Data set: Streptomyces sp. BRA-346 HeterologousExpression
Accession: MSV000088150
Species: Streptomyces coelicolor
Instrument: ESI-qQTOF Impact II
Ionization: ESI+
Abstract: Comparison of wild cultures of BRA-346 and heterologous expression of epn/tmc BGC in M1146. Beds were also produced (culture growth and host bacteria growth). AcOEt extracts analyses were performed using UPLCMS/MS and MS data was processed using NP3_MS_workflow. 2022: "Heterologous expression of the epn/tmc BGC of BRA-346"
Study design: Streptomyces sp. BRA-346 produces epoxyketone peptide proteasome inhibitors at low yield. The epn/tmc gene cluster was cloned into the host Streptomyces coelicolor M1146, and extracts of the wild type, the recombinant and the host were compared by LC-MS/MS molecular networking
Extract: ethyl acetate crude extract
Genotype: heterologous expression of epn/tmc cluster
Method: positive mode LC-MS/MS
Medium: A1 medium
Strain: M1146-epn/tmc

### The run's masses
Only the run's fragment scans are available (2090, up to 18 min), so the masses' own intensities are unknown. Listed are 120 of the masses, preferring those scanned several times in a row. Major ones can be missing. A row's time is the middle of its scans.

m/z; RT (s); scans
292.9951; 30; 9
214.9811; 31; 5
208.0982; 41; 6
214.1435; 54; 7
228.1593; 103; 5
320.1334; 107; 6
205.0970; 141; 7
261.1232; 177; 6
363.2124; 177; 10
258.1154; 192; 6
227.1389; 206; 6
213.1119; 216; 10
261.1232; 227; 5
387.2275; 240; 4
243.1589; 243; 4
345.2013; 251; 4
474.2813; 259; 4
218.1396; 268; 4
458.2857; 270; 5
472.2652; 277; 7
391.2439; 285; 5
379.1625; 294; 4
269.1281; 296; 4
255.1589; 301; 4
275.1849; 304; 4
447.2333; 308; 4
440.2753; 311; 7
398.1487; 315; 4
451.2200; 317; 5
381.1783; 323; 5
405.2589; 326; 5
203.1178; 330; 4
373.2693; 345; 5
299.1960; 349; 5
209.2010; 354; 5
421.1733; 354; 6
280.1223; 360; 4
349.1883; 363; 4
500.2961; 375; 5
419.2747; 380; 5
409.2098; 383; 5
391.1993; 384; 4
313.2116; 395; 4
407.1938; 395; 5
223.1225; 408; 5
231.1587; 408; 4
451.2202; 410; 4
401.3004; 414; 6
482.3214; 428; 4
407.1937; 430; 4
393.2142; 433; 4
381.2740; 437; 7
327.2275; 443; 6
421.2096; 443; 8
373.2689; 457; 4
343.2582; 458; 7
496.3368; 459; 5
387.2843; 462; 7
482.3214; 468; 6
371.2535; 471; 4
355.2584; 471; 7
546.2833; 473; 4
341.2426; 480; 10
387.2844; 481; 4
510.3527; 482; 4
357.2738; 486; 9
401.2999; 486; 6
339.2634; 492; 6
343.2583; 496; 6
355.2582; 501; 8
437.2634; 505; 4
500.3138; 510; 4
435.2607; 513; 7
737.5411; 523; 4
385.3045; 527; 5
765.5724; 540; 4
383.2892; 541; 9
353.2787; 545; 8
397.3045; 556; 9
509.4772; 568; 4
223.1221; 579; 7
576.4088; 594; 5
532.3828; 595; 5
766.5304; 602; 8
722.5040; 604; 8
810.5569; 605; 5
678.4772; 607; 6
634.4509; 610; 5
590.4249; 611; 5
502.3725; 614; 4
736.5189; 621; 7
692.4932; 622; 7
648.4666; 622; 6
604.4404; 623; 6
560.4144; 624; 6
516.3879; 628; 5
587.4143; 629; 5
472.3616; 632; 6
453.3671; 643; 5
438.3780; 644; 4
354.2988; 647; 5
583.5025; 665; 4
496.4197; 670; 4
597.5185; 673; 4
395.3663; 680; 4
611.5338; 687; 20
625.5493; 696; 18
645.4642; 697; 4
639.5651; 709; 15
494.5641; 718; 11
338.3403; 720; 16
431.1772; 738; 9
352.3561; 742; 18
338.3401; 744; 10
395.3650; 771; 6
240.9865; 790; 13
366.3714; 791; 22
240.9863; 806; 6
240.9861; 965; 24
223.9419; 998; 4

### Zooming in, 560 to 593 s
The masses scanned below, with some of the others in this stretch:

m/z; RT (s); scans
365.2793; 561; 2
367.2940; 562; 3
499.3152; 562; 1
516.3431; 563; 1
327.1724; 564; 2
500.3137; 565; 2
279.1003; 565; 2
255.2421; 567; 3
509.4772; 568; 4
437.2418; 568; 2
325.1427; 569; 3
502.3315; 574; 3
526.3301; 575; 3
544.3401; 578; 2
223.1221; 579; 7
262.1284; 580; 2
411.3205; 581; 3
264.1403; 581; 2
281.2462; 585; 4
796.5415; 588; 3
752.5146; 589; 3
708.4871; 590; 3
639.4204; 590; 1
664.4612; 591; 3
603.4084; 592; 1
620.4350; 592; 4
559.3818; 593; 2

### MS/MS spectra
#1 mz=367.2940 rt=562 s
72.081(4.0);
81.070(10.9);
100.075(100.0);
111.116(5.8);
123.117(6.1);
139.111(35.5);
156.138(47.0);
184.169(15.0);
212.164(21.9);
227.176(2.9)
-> Tentative composition C21H39N2O3+.
Annotated peaks: 72.081: C4H10N+ | 81.070: C6H9+ | 100.075: C5H10NO+ | 111.116: C8H15+ | 123.117: C9H15+ | 139.111: C9H15O+ | 156.138: C9H18NO+ | 184.169: C11H22NO+ | 212.164: C12H22NO2+

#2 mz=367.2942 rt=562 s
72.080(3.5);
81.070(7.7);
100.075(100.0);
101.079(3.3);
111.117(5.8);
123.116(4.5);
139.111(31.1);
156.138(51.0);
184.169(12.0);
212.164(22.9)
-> Tentative composition C21H39N2O3+.
Annotated peaks: 81.070: C6H9+ | 100.075: C5H10NO+ | 111.117: C8H15+ | 123.116: C9H15+ | 139.111: C9H15O+ | 156.138: C9H18NO+ | 184.169: C11H22NO+ | 212.164: C12H22NO2+

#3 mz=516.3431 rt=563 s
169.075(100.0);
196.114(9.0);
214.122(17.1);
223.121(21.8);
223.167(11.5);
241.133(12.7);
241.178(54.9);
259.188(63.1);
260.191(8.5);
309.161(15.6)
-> No annotation.

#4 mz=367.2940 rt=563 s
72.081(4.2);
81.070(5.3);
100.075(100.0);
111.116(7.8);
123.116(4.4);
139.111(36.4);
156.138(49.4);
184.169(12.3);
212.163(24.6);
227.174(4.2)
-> Tentative composition C21H39N2O3+.
Annotated peaks: 72.081: C4H10N+ | 81.070: C6H9+ | 100.075: C5H10NO+ | 111.116: C8H15+ | 123.116: C9H15+ | 139.111: C9H15O+ | 156.138: C9H18NO+ | 184.169: C11H22NO+ | 212.163: C12H22NO2+ | 227.174: C12H23N2O2+

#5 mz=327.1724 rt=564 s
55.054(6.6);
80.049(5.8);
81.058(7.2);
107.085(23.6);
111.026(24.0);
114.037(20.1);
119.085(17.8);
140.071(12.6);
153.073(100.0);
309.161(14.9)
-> Neutral losses: H2O to 309.161. Candidate ion formulas, none certain: C16H27N2O3S+, score 0.59. If right, neutral C16H26N2O3S, [M+H]+. Assuming C16H27N2O3S+: assigned ions: 309.161 C16H25N2O2S+, 153.073 C9H13S+, 140.071 C7H10NO2+, 119.085 C9H11+, 114.037 C5H8NS+, 111.026 C6H7S+, 107.085 C8H11+, 80.049 C5H6N+, 55.054 C4H7+.

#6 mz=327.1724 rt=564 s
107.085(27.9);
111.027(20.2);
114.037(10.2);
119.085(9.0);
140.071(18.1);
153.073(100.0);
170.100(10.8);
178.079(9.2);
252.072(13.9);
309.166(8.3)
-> Small ions: 107.085 C8H11+. Candidate ion formulas, none certain: C16H27N2O3S+, score 0.19.

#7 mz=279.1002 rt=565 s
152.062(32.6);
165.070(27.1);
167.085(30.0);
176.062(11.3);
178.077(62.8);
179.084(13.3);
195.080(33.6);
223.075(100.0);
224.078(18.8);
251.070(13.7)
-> Composition C18H15O3+; not identified further.
Ranked candidates for C18H14O3 [M+H]+: 2-ethoxy-3-phenylnaphthalene-1,4-dione, CCOC1=C(c2ccccc2)C(=O)c2ccccc2C1=O, p=0.29 | other, p=0.71
Annotated peaks: 165.070: C13H9+ | 167.085: C13H11+ | 179.084: C14H11+ | 195.080: C14H11O+ | 223.075: C15H11O2+ | 251.070: C16H11O3+

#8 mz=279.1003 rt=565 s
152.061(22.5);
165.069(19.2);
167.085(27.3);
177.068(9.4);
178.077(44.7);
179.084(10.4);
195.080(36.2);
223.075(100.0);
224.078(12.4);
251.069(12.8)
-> C18H15O3+; most likely C18H14O3 as [M+H]+. No structure assigned.
Ranked candidates for C18H14O3 [M+H]+: 2-ethoxy-3-phenylnaphthalene-1,4-dione, CCOC1=C(c2ccccc2)C(=O)c2ccccc2C1=O, p=0.34 | 2-ethoxy-6-phenylnaphthalene-1,4-dione, CCOC1=CC(=O)c2cc(-c3ccccc3)ccc2C1=O, p=0.12 | 2-(4-ethoxyphenyl)naphthalene-1,4-dione, CCOc1ccc(C2=CC(=O)c3ccccc3C2=O)cc1, p=0.05 | 2-ethoxy-5-phenylnaphthalene-1,4-dione, CCOC1=CC(=O)c2c(cccc2-c2ccccc2)C1=O, p=0.03 | other, p=0.46
Annotated peaks: 165.069: C13H9+ | 167.085: C13H11+ | 177.068: C14H9+ | 179.084: C14H11+ | 195.080: C14H11O+ | 223.075: C15H11O2+ | 251.069: C16H11O3+

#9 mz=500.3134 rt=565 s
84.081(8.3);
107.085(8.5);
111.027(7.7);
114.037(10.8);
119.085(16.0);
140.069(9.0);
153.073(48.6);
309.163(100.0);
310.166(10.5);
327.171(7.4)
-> Small ions: 107.085 C8H11+, 84.081 C5H10N+. Candidate ion formulas, none certain: C25H46N3O5S+, score 0.09.

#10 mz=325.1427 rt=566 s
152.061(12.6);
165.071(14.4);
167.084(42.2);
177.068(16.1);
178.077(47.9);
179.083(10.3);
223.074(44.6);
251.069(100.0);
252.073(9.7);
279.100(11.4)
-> Composition C20H21O4+; not identified further.
Annotated peaks: 165.071: C13H9+ | 167.084: C13H11+ | 177.068: C14H9+ | 179.083: C14H11+ | 223.074: C15H11O2+ | 251.069: C16H11O3+ | 279.100: C18H15O3+

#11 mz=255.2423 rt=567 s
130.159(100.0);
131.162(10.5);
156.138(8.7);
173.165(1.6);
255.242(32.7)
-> C15H31N2O+; most likely C15H30N2O as [M+H]+. No structure assigned. Likely class: Organic carbonic acids and derivatives.
Ranked candidates for C15H30N2O [M+H]+: 1,1-dibutyl-3-cyclohexylurea, CCCCN(CCCC)C(=O)NC1CCCCC1, p=0.12 | 3-cyclohexyl-1,1-bis(2-methylpropyl)urea, CC(C)CN(CC(C)C)C(=O)NC1CCCCC1, p=0.05 | other, p=0.83
Annotated peaks: 130.159: C8H20N+ | 156.138: C9H18NO+ | 255.242: C15H31N2O+ precursor

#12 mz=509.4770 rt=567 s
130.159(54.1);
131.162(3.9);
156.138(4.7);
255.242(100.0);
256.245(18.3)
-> Comes out with scan 11, and together they fit one molecule, C15H30N2O, as [M+H]+ there and [2M+H]+ here. That would make the ion C30H61N4O2+.
Annotated peaks: 130.159: C8H20N+ | 156.138: C9H18NO+ | 255.242: C15H31N2O+

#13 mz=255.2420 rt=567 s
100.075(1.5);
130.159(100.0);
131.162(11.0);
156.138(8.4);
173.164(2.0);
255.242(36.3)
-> C15H31N2O+; most likely C15H30N2O as [M+H]+. No structure assigned. Likely class: Organic carbonic acids and derivatives.
Ranked candidates for C15H30N2O [M+H]+: 1,1-dibutyl-3-cyclohexylurea, CCCCN(CCCC)C(=O)NC1CCCCC1, p=0.12 | 3-cyclohexyl-1,1-bis(2-methylpropyl)urea, CC(C)CN(CC(C)C)C(=O)NC1CCCCC1, p=0.05 | other, p=0.83
Annotated peaks: 130.159: C8H20N+ | 156.138: C9H18NO+ | 255.242: C15H31N2O+ precursor

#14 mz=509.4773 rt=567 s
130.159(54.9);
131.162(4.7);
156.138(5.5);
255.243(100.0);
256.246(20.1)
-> Comes out with scan 11, and together they fit one molecule, C15H30N2O, as [M+H]+ there and [2M+H]+ here. The ion is then C30H61N4O2+.
Annotated peaks: 130.159: C8H20N+ | 156.138: C9H18NO+ | 255.243: C15H31N2O+

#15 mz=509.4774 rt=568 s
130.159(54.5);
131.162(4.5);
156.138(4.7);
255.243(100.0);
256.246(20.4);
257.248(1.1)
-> Elutes with scan 11, and together they fit one molecule, C15H30N2O, as [M+H]+ there and [2M+H]+ here. The ion is then C30H61N4O2+.
Annotated peaks: 130.159: C8H20N+ | 156.138: C9H18NO+ | 255.243: C15H31N2O+

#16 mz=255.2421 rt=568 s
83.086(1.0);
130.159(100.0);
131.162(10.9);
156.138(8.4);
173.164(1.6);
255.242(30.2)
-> C15H31N2O+; most likely C15H30N2O as [M+H]+. No structure assigned. Likely class: Organic carbonic acids and derivatives.
Ranked candidates for C15H30N2O [M+H]+: 1,1-dibutyl-3-cyclohexylurea, CCCCN(CCCC)C(=O)NC1CCCCC1, p=0.12 | 3-cyclohexyl-1,1-bis(2-methylpropyl)urea, CC(C)CN(CC(C)C)C(=O)NC1CCCCC1, p=0.05 | other, p=0.83
Annotated peaks: 130.159: C8H20N+ | 156.138: C9H18NO+ | 255.242: C15H31N2O+ precursor

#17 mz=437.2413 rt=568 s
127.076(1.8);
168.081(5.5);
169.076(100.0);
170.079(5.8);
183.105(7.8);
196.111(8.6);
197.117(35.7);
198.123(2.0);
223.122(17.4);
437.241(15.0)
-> Tentative composition C26H33N2O4+.
Annotated peaks: 168.081: C12H10N+ | 169.076: C11H9N2+ | 196.111: C14H14N+ | 197.117: C11H17O3+ | 223.122: C15H15N2+ | 437.241: C26H33N2O4+ precursor

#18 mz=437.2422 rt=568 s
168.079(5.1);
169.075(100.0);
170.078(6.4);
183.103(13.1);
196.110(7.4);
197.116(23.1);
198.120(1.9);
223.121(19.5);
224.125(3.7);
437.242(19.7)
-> Tentative composition C26H33N2O4+.
Annotated peaks: 169.075: C11H9N2+ | 183.103: C10H15O3+ | 197.116: C11H17O3+ | 223.121: C15H15N2+ | 437.242: C26H33N2O4+ precursor

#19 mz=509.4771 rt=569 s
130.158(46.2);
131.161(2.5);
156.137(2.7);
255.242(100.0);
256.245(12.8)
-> Elutes with scan 11, and together they fit one molecule, C15H30N2O, as [M+H]+ there and [2M+H]+ here. The ion is then C30H61N4O2+.
Annotated peaks: 130.158: C8H20N+ | 255.242: C15H31N2O+

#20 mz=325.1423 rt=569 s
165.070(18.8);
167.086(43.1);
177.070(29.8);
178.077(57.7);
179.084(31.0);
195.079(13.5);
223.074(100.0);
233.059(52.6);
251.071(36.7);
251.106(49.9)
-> [M+H]+ of C20H20O4; best candidate, uncertain: diethyl (E)-2,3-diphenylbut-2-enedioate, CCOC(=O)C(=C(C(=O)OCC)c1ccccc1)c1ccccc1.
Ranked candidates for C20H20O4 [M+H]+: diethyl (E)-2,3-diphenylbut-2-enedioate, CCOC(=O)C(=C(C(=O)OCC)c1ccccc1)c1ccccc1, p=0.56 | other, p=0.44
Annotated peaks: 165.070: C13H9+ | 167.086: C13H11+ | 177.070: C14H9+ | 179.084: C14H11+ | 195.079: C14H11O+ | 223.074: C15H11O2+ | 251.071: C16H11O3+ | 251.106: C17H15O2+

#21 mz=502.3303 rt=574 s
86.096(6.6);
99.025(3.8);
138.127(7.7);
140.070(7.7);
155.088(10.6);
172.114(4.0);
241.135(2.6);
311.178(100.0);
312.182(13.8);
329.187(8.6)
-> Small ions: 86.096 C5H12N+. Candidate ion formulas, none certain: C25H48N3O5S+, score 0.17.

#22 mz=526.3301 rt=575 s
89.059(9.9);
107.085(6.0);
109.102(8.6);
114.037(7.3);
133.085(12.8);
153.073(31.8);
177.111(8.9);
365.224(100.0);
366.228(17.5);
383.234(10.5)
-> Small ions: 109.102 C8H13+, 89.059 C4H9O2+.

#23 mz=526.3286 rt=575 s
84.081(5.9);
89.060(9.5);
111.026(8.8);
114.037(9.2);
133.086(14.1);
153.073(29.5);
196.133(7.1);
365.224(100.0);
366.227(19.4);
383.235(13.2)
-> Small ions: 89.060 C4H9O2+, 84.081 C5H10N+.

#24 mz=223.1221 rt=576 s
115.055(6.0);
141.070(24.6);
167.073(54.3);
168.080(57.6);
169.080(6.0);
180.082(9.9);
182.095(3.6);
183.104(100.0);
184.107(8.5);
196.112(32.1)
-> C15H15N2+; most likely C15H14N2 as [M+H]+. No structure assigned.
Annotated peaks: 115.055: C9H7+ | 141.070: C11H9+ | 168.080: C12H10N+ | 180.082: C13H10N+ | 196.112: C14H14N+

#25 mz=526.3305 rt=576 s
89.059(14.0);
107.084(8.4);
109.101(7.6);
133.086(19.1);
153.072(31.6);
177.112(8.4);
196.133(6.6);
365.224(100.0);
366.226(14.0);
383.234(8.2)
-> Small ions: 89.059 C4H9O2+.

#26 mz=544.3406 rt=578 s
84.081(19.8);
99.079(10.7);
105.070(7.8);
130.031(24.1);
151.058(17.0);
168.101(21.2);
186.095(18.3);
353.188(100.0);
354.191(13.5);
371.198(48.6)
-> Small ions: 105.070 C8H9+, 84.081 C5H10N+. Commonly read as 84.081 (lysine or pipecolate immonium), though other structures fit.

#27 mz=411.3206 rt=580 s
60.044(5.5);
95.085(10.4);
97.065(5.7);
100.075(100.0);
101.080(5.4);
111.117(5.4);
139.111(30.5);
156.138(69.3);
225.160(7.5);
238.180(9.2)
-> Tentative composition C23H43N2O4+.
Annotated peaks: 60.044: C2H6NO+ | 95.085: C7H11+ | 97.065: C6H9O+ | 100.075: C5H10NO+ | 111.117: C8H15+ | 139.111: C9H15O+ | 156.138: C9H18NO+ | 225.160: C12H21N2O2+ | 238.180: C14H24NO2+

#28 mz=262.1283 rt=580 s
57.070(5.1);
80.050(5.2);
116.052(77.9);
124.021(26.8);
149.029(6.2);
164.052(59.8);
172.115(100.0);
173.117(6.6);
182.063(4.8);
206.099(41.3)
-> C12H24NOS2+; most likely C12H23NOS2 as [M+H]+. No structure assigned. This scan alone may not settle the call.
Ranked candidates for C12H23NOS2 [M+H]+: CCCCN(CCCC)C(=S)SCC(C)=O (in silico), p=0.11 | other, p=0.89
Annotated peaks: 57.070: C4H9+ | 80.050: C5H6N+ | 116.052: C5H10NS+ | 124.021: C6H6NS+ | 172.115: C9H18NS+

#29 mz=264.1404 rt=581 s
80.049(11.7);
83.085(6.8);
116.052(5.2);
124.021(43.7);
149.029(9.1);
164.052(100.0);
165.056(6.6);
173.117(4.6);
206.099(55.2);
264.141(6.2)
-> Tentative composition C15H22NOS+.
Annotated peaks: 80.049: C5H6N+ | 83.085: C6H11+ | 116.052: C5H10NS+ | 124.021: C6H6NS+ | 164.052: C9H10NS+ | 206.099: C12H16NS+ | 264.141: C15H22NOS+ precursor

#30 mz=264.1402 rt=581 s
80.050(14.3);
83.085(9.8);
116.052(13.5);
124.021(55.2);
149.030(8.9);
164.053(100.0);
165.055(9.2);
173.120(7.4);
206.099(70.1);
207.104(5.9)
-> Tentative composition C15H22NOS+.
Annotated peaks: 80.050: C5H6N+ | 83.085: C6H11+ | 116.052: C5H10NS+ | 124.021: C6H6NS+ | 164.053: C9H10NS+ | 206.099: C12H16NS+

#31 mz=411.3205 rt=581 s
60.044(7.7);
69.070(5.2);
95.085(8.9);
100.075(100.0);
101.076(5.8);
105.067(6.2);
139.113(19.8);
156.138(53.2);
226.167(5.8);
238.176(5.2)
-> Tentative composition C23H43N2O4+.
Annotated peaks: 60.044: C2H6NO+ | 69.070: C5H9+ | 95.085: C7H11+ | 100.075: C5H10NO+ | 105.067: C3H9N2O2+ | 139.113: C9H15O+ | 156.138: C9H18NO+

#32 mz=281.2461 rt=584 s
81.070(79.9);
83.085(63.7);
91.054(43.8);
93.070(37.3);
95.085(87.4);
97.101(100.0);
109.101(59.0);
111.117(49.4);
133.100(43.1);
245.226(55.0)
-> Composition C18H33O2+; not identified further. Likely class: Fatty Acyls.
Annotated peaks: 81.070: C6H9+ | 83.085: C6H11+ | 91.054: C7H7+ | 93.070: C7H9+ | 95.085: C7H11+ | 97.101: C7H13+ | 109.101: C8H13+ | 111.117: C8H15+ | 133.100: C10H13+ | 245.226: C18H29+

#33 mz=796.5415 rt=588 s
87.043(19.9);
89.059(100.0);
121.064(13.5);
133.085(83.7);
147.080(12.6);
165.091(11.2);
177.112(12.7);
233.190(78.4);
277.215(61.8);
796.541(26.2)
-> C40H78NO14+; most likely C40H74O14 as [M+NH4]+. No structure assigned. Likely class: Benzene and substituted derivatives.
Ranked candidates for C40H74O14 [M+NH4]+: Triton X-100.13, CC(C)(C)CC(C)(C)c1ccc(OCCOCCOCCOCCOCCOCCOCCOCCOCCOCCOCCOCCOCCO)cc1, p=0.48 | CCCCCCCCc1ccc(OCCOCCOCCOCCOCCOCCOCCOCCOCCOCCOCCOCCOCCO)cc1, p=0.15 | other, p=0.37
Annotated peaks: 87.043: C4H7O2+ | 89.059: C4H9O2+ | 121.064: C8H9O+ | 133.085: C6H13O3+ | 147.080: C10H11O+ | 165.091: C10H13O2+ | 177.112: C8H17O4+ | 233.190: C16H25O+ | 277.215: C18H29O2+ | 796.541: C40H78NO14+ precursor

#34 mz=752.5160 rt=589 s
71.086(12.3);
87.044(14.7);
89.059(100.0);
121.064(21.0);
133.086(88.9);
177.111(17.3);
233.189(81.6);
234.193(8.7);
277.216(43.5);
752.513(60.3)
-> [M+NH4]+ of C38H70O13; best candidate, uncertain: CC(C)(C)CC(C)(C)c1ccc(OCCOCCOCCOCCOCCOCCOCCOCCOCCOCCOCCOCCO)cc1.
Ranked candidates for C38H70O13 [M+NH4]+: CC(C)(C)CC(C)(C)c1ccc(OCCOCCOCCOCCOCCOCCOCCOCCOCCOCCOCCOCCO)cc1, p=0.57 | CCCCCCCCc1ccc(OCCOCCOCCOCCOCCOCCOCCOCCOCCOCCOCCOCCO)cc1, p=0.08 | other, p=0.35
Annotated peaks: 71.086: C5H11+ | 87.044: C4H7O2+ | 89.059: C4H9O2+ | 121.064: C8H9O+ | 133.086: C6H13O3+ | 177.111: C8H17O4+ | 233.189: C16H25O+ | 277.216: C18H29O2+ | 752.513: C38H74NO13+ precursor

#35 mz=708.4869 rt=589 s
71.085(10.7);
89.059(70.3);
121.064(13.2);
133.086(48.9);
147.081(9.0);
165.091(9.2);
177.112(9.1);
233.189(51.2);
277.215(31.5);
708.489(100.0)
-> [M+NH4]+ of C36H66O12; best candidate, uncertain: Octoxynol-11, CC(C)(C)CC(C)(C)c1ccc(OCCOCCOCCOCCOCCOCCOCCOCCOCCOCCOCCO)cc1.
Ranked candidates for C36H66O12 [M+NH4]+: Octoxynol-11, CC(C)(C)CC(C)(C)c1ccc(OCCOCCOCCOCCOCCOCCOCCOCCOCCOCCOCCO)cc1, p=0.56 | CCCCCCCCc1ccc(OCCOCCOCCOCCOCCOCCOCCOCCOCCOCCOCCO)cc1, p=0.08 | other, p=0.36
Annotated peaks: 71.085: C5H11+ | 89.059: C4H9O2+ | 121.064: C8H9O+ | 133.086: C6H13O3+ | 147.081: C10H11O+ | 165.091: C10H13O2+ | 177.112: C8H17O4+ | 233.189: C16H25O+ | 277.215: C18H29O2+ | 708.489: C36H70NO12+ precursor

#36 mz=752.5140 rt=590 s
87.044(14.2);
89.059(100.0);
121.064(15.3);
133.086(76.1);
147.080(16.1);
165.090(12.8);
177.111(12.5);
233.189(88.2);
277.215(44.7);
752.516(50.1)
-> [M+NH4]+ of C38H70O13; best candidate, uncertain: CC(C)(C)CC(C)(C)c1ccc(OCCOCCOCCOCCOCCOCCOCCOCCOCCOCCOCCOCCO)cc1.
Ranked candidates for C38H70O13 [M+NH4]+: CC(C)(C)CC(C)(C)c1ccc(OCCOCCOCCOCCOCCOCCOCCOCCOCCOCCOCCOCCO)cc1, p=0.57 | CCCCCCCCc1ccc(OCCOCCOCCOCCOCCOCCOCCOCCOCCOCCOCCOCCO)cc1, p=0.08 | other, p=0.35
Annotated peaks: 87.044: C4H7O2+ | 89.059: C4H9O2+ | 121.064: C8H9O+ | 133.086: C6H13O3+ | 147.080: C10H11O+ | 165.090: C10H13O2+ | 177.111: C8H17O4+ | 233.189: C16H25O+ | 277.215: C18H29O2+ | 752.516: C38H74NO13+ precursor

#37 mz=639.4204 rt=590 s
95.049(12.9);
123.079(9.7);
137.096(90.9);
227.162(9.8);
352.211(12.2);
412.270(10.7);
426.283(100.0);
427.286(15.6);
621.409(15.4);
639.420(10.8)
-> Neutral losses: H2O to 621.409. Candidate ion formulas, none certain: C34H59N2O9+, score 0.31.

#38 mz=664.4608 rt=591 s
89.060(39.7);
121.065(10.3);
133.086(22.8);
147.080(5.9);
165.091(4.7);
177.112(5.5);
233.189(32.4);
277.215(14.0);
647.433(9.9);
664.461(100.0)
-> C34H66NO11+; most likely C34H62O11 as [M+NH4]+. No structure assigned.
Ranked candidates for C34H62O11 [M+NH4]+: Oxtoxynol-10, CC(C)(C)CC(C)(C)c1ccc(OCCOCCOCCOCCOCCOCCOCCOCCOCCOCCO)cc1, p=0.48 | CCCCCCCCc1ccc(OCCOCCOCCOCCOCCOCCOCCOCCOCCOCCO)cc1, p=0.10 | other, p=0.42
Annotated peaks: 89.060: C4H9O2+ | 121.065: C8H9O+ | 133.086: C6H13O3+ | 147.080: C10H11O+ | 165.091: C10H13O2+ | 177.112: C8H17O4+ | 233.189: C16H25O+ | 277.215: C18H29O2+ | 647.433: C34H63O11+ | 664.461: C34H66NO11+ precursor

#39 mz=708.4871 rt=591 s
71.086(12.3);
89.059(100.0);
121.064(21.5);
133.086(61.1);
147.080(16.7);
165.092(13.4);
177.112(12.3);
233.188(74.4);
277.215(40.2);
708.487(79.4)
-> Likely Octoxynol-11, CC(C)(C)CC(C)(C)c1ccc(OCCOCCOCCOCCOCCOCCOCCOCCOCCOCCOCCO)cc1 (C36H66O12, [M+NH4]+). Likely class: Benzene and substituted derivatives.
Ranked candidates for C36H66O12 [M+NH4]+: Octoxynol-11, CC(C)(C)CC(C)(C)c1ccc(OCCOCCOCCOCCOCCOCCOCCOCCOCCOCCOCCO)cc1, p=0.74 | CCCCCCCCc1ccc(OCCOCCOCCOCCOCCOCCOCCOCCOCCOCCOCCO)cc1, p=0.03 | other, p=0.23
Annotated peaks: 71.086: C5H11+ (piece *CC(C)(C)C) | 89.059: C4H9O2+ (piece *CCOCCO) | 121.064: C8H9O+ | 133.086: C6H13O3+ (piece *CCOCCOCCO) | 147.080: C10H11O+ | 165.092: C10H13O2+ | 177.112: C8H17O4+ (piece *CCOCCOCCOCCO) | 233.188: C16H25O+ (piece *CCOc1ccc(C(C)(C)CC(C)(C)C)cc1) | 277.215: C18H29O2+ (piece *CCOCCOc1ccc(C(C)(C)CC(C)(C)C)cc1) | 708.487: C36H70NO12+ precursor

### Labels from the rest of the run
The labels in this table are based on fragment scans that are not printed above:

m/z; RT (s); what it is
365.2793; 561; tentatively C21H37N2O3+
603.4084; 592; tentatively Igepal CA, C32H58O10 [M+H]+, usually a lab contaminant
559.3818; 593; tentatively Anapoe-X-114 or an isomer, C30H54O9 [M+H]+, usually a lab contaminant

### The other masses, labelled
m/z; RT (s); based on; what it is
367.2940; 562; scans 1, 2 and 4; tentatively C21H39N2O3+
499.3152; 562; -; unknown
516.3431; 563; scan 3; unknown
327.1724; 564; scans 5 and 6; unknown
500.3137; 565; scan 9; unknown
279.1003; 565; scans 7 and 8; probably C18H14O3 [M+H]+
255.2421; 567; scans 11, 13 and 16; probably C15H30N2O [M+H]+
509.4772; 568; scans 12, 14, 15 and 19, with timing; probably [2M+H]+ of the molecule that gives 255.2421 (C15H30N2O)
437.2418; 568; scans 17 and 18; tentatively C26H33N2O4+
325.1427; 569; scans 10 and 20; tentatively diethyl (E)-2,3-diphenylbut-2-enedioate, C20H20O4 [M+H]+
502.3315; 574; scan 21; unknown
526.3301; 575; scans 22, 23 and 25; unknown
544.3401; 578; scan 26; unknown
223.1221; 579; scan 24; probably C15H14N2 [M+H]+
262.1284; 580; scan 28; probably C12H23NOS2 [M+H]+
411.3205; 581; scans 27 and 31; tentatively C23H43N2O4+
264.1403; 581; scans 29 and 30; tentatively C15H22NOS+
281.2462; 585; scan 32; C18H33O2+
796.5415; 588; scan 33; probably C40H74O14 [M+NH4]+, in a PEG-type series, so probably a contaminant
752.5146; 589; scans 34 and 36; tentatively CC(C)(C)CC(C)(C)c1ccc(OCCOCCOCCOCCOCCOCCOCCOCCOCCOCCOCCOCCO)cc1, C38H70O13 [M+NH4]+, usually a lab contaminant
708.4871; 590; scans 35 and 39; likely Octoxynol-11, C36H66O12 [M+NH4]+, usually a lab contaminant
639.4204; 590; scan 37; unknown
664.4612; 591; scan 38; probably C34H62O11 [M+NH4]+, in a PEG-type series, so probably a contaminant
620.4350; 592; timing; probably [M+NH4]+ of the molecule that gives 603.4084 (tentatively Igepal CA), usually a lab contaminant

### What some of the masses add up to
- At 567 s, 2 masses probably come from one molecule, C15H30N2O: 255.2421 [M+H]+ and 509.4772 [2M+H]+.
- At 592 s, 2 masses probably come from one molecule, tentatively Igepal CA (C32H58O10), usually a lab contaminant: 603.4084 [M+H]+ and 620.4350 [M+NH4]+.